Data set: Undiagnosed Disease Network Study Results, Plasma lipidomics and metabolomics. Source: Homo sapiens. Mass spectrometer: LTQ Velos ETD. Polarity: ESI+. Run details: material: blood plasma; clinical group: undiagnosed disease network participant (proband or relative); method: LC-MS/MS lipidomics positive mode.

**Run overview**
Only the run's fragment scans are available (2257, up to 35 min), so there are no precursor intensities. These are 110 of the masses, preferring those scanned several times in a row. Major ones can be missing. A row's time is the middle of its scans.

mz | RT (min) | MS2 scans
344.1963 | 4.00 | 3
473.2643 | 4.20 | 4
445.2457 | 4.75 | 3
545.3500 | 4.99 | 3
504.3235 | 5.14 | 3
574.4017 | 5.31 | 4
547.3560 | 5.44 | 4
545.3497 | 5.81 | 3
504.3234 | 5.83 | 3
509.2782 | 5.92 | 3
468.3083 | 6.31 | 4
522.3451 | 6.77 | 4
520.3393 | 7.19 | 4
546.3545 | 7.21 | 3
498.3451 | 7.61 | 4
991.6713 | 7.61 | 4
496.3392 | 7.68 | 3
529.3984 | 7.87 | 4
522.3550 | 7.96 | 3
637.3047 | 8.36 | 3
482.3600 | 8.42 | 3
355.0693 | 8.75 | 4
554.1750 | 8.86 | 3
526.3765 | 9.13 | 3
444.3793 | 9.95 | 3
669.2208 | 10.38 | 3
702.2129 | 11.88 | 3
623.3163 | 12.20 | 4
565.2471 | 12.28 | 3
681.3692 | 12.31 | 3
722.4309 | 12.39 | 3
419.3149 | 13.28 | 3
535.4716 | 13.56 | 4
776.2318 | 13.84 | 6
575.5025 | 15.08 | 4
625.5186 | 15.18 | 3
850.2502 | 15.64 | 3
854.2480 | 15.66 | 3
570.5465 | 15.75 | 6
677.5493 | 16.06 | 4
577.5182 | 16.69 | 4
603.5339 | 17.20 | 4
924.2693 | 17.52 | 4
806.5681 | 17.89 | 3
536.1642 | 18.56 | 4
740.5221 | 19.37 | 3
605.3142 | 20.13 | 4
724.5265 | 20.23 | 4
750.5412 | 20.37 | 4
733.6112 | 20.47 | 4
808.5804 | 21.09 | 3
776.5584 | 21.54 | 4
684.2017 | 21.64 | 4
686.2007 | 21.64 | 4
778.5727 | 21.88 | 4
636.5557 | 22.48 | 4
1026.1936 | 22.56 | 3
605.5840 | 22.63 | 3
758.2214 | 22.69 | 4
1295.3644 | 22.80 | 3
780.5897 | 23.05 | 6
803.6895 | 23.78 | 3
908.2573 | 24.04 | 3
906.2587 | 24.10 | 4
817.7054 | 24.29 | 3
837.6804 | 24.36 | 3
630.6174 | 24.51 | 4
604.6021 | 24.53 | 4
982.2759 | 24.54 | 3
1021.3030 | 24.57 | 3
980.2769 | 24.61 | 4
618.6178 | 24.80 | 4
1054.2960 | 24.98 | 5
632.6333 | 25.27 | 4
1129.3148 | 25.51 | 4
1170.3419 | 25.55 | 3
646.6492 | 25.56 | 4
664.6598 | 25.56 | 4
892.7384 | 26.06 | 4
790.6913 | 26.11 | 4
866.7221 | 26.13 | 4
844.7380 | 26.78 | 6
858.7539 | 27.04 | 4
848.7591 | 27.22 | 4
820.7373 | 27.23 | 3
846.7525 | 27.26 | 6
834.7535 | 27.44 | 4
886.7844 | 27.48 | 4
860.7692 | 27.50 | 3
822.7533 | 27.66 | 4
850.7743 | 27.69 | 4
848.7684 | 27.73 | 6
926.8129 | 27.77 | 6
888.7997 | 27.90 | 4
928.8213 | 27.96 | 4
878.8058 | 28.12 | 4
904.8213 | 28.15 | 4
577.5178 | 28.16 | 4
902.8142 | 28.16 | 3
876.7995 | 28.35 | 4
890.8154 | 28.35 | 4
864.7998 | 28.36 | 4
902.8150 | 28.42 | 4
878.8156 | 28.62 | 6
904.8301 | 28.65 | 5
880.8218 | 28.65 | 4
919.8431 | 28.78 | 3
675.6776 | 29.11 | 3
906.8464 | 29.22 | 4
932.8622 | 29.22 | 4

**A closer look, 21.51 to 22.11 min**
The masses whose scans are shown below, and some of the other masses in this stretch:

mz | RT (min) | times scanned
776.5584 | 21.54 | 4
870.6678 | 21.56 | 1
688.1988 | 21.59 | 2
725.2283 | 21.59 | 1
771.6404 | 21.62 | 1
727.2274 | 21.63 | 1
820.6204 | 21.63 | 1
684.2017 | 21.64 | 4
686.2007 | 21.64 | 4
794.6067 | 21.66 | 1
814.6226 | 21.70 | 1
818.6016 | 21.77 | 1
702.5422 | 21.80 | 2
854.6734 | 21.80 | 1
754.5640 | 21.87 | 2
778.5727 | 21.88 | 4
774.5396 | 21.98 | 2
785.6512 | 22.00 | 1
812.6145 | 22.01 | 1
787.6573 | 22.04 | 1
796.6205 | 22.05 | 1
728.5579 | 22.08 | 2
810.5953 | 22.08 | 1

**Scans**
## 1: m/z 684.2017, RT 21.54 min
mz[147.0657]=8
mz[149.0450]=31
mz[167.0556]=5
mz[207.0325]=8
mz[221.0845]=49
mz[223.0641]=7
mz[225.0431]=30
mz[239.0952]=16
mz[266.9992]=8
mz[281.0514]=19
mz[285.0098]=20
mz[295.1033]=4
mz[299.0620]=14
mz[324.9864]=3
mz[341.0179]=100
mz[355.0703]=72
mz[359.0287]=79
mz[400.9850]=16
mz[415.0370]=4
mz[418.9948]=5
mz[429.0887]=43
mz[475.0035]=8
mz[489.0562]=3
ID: Small ions: 149.0450 C5H9O5+, 147.0657 C6H11O4+.

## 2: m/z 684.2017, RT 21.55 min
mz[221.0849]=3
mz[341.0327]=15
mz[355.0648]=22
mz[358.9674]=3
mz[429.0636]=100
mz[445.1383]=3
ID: Likely siloxane background ion. This scan alone may not settle the call.

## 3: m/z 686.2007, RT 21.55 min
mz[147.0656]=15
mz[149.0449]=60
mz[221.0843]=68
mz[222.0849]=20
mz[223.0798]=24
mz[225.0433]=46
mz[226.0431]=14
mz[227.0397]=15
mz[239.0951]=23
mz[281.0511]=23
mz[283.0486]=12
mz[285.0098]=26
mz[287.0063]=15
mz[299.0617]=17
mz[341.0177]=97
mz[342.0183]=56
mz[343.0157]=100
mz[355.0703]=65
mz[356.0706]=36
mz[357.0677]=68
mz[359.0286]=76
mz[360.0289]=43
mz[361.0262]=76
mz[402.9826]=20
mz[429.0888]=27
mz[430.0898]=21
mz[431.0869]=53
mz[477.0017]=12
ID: Small ions: 149.0449 C5H9O5+, 147.0656 C6H11O4+.

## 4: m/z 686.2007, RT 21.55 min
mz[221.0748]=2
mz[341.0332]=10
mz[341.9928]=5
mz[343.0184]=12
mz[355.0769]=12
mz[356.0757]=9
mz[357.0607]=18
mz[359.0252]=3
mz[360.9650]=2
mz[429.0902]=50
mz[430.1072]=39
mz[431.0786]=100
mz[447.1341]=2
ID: Likely siloxane background ion. This scan alone may not settle the call.

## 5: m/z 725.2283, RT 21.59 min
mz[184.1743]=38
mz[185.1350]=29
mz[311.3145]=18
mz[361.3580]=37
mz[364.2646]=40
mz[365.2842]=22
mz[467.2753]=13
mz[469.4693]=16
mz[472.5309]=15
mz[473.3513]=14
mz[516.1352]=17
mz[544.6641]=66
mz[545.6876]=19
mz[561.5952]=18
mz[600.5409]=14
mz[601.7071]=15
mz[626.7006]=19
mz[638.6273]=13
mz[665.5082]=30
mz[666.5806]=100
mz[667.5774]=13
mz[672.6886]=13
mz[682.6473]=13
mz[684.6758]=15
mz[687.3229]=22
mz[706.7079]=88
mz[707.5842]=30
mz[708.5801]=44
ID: Best ion formula, uncertain: C33H41O18+. This scan alone may not settle the call. Some main peaks are unassigned, so the spectrum may be mixed.

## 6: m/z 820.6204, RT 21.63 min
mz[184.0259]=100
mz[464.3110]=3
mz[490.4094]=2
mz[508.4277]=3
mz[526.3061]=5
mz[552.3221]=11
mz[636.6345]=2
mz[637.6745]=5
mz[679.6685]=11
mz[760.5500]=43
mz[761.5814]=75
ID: Best ion formula, uncertain: C48H87NO7P+. This scan alone may not settle the call. Some main peaks are unassigned, so the spectrum may be mixed.

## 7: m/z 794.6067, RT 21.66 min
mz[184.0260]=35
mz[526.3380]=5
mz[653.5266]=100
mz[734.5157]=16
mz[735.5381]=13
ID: Best ion formula, uncertain: C46H85NO7P+. This scan alone may not settle the call.
Peak assignments: 653.5266: C39H74O5P+ (C7H11NO2 lost)

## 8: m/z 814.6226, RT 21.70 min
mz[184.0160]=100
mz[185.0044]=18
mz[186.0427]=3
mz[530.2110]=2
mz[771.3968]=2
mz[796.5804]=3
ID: Tentatively the lipid PC 38:3 (C46H86NO8P, [M+H]+). The selected precursor is its M+2 isotope peak.

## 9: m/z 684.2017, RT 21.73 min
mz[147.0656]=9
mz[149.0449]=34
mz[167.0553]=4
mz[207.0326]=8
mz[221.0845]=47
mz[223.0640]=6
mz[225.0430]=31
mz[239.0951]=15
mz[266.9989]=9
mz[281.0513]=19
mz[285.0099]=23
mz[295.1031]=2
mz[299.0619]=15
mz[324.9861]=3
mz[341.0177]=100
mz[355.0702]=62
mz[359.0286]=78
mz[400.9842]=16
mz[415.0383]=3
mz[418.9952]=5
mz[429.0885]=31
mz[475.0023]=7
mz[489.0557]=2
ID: Small ions: 149.0449 C5H9O5+, 147.0656 C6H11O4+.

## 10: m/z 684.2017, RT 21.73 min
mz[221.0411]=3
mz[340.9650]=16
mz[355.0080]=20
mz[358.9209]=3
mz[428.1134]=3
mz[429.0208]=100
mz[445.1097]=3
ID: Likely siloxane background ion. This scan alone may not settle the call.

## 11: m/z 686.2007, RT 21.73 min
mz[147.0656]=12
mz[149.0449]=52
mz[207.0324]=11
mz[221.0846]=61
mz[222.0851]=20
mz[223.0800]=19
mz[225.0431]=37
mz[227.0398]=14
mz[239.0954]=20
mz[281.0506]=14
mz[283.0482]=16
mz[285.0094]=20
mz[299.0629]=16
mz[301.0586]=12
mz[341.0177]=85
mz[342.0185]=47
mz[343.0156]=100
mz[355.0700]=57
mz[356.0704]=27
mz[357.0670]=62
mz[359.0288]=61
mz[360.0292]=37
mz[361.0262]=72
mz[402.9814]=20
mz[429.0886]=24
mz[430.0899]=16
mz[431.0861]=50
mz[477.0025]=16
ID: Small ions: 149.0449 C5H9O5+, 147.0656 C6H11O4+.

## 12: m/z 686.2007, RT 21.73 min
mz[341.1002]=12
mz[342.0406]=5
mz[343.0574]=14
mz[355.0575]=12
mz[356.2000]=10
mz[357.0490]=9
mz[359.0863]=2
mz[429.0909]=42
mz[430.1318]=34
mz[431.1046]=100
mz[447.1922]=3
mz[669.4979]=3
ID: Likely siloxane background ion. This scan alone may not settle the call.

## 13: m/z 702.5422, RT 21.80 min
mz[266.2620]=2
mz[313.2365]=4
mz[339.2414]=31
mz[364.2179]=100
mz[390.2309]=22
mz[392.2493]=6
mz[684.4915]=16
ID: Composition C39H77NO7P+; not identified further. This scan alone may not settle the call.
Peak assignments: 313.2365: C18H33O4+ | 339.2414: C19H33NO4+•

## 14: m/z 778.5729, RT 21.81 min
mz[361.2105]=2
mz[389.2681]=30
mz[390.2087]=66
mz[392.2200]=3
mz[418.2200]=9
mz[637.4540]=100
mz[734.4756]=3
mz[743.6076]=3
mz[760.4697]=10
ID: Composition C45H81NO7P+; not identified further. This scan alone may not settle the call.

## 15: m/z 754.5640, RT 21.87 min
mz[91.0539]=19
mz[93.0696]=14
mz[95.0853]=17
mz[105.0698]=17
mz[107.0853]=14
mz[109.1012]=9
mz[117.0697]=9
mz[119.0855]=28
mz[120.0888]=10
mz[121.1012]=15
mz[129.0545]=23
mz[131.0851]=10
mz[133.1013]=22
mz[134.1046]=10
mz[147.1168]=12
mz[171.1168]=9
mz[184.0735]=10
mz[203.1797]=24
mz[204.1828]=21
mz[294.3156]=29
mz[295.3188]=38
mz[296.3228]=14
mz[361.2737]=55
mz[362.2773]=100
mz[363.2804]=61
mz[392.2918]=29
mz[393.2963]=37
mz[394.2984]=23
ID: Small ions: 171.1168 C13H15+, 147.1168 C11H15+, 133.1013 C10H13+, 131.0851 C10H11+, 129.0545 C6H9O3+, 121.1012 C9H13+, 119.0855 C9H11+, 117.0697 C9H9+, 109.1012 C8H13+, 107.0853 C8H11+, 105.0698 C8H9+, 95.0853 C7H11+, 93.0696 C7H9+, 91.0539 C7H7+.

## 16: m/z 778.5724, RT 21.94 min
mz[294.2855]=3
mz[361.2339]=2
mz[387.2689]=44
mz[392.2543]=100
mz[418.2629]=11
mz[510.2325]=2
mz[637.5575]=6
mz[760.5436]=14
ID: Best ion formula, uncertain: C45H81NO7P+. This scan alone may not settle the call.

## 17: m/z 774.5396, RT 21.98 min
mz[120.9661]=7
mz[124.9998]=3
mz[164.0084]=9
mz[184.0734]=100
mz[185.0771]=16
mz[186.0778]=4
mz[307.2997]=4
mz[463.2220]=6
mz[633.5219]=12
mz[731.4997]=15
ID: Best ion formula, uncertain: C43H78NNaO7P+. This scan alone may not settle the call.
Peak assignments: 164.0084: C2H8NNaO4P+ | 307.2997: C21H39O+ | 463.2220: C23H37NaO6P+ | 633.5219: C41H70NaO3+ (C2H8NO4P lost) | 731.4997: C41H73NaO7P+ (C2H5N lost)

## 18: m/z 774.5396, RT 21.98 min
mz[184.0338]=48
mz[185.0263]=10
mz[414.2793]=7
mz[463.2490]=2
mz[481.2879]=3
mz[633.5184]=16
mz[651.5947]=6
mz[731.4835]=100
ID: Best ion formula, uncertain: C43H78NNaO7P+. This scan alone may not settle the call.

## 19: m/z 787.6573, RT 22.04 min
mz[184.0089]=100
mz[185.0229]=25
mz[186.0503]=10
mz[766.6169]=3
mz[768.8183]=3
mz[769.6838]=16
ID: Best ion formula, uncertain: C45H90N2O6P+. The selected precursor is its M+2 isotope peak.

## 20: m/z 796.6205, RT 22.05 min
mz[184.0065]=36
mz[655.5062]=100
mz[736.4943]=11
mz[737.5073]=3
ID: Ion C46H87NO7P+, likely [M+H-H2O]+ of C46H88NO8P; structure open.
Peak assignments: 655.5062: C38H72O6P+ (C8H15NO lost)

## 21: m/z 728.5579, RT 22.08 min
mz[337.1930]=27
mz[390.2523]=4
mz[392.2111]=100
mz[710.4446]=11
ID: Tentatively the lipid PE 36:1 (C41H80NO8P, [M+H-H2O]+).
Peak assignments: 337.1930: C19H30O3P+ | 392.2111: C22H33O4P+•

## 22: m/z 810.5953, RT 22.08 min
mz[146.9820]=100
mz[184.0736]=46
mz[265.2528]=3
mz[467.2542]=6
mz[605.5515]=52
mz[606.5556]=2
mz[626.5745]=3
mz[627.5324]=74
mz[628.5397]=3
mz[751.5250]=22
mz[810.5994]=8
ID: Best ion formula, uncertain: C44H86NNaO8P+. This scan alone may not settle the call.
Peak assignments: 146.9820: C2H5NaO4P+ | 467.2542: C23H41NaO6P+ | 605.5515: C39H73O4+ | 627.5324: C39H72NaO4+ (C5H14NO4P lost) | 751.5250: C41H77NaO8P+ (C3H9N lost) | 810.5994: C44H86NNaO8P+ precursor

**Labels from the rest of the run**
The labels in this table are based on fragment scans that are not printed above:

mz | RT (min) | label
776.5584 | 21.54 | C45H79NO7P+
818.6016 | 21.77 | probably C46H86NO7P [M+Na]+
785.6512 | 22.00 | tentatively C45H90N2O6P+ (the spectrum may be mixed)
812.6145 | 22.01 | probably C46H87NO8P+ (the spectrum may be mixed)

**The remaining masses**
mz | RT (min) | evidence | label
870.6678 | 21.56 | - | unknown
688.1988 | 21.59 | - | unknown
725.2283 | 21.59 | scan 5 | tentatively C33H41O18+ (the spectrum may be mixed)
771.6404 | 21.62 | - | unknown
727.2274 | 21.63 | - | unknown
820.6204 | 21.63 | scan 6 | tentatively C48H87NO7P+ (the spectrum may be mixed)
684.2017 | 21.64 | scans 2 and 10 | probably a siloxane background ion
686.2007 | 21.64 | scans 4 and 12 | probably a siloxane background ion
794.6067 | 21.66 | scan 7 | tentatively C46H85NO7P+
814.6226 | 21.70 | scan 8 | perhaps an isotope peak of C46H87NO8P+
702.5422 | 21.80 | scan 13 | probably C39H77NO7P+
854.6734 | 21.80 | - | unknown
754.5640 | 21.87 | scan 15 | unknown
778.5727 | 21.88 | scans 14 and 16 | probably C45H81NO7P+
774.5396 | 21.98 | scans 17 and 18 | tentatively C43H78NNaO7P+
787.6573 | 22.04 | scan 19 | perhaps an isotope peak of C45H90N2O6P+
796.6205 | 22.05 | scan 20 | probably C46H88NO8P [M+H-H2O]+
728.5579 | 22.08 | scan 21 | tentatively PE 36:1, C41H80NO8P [M+H-H2O]+
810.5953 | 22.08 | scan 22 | tentatively C44H86NNaO8P+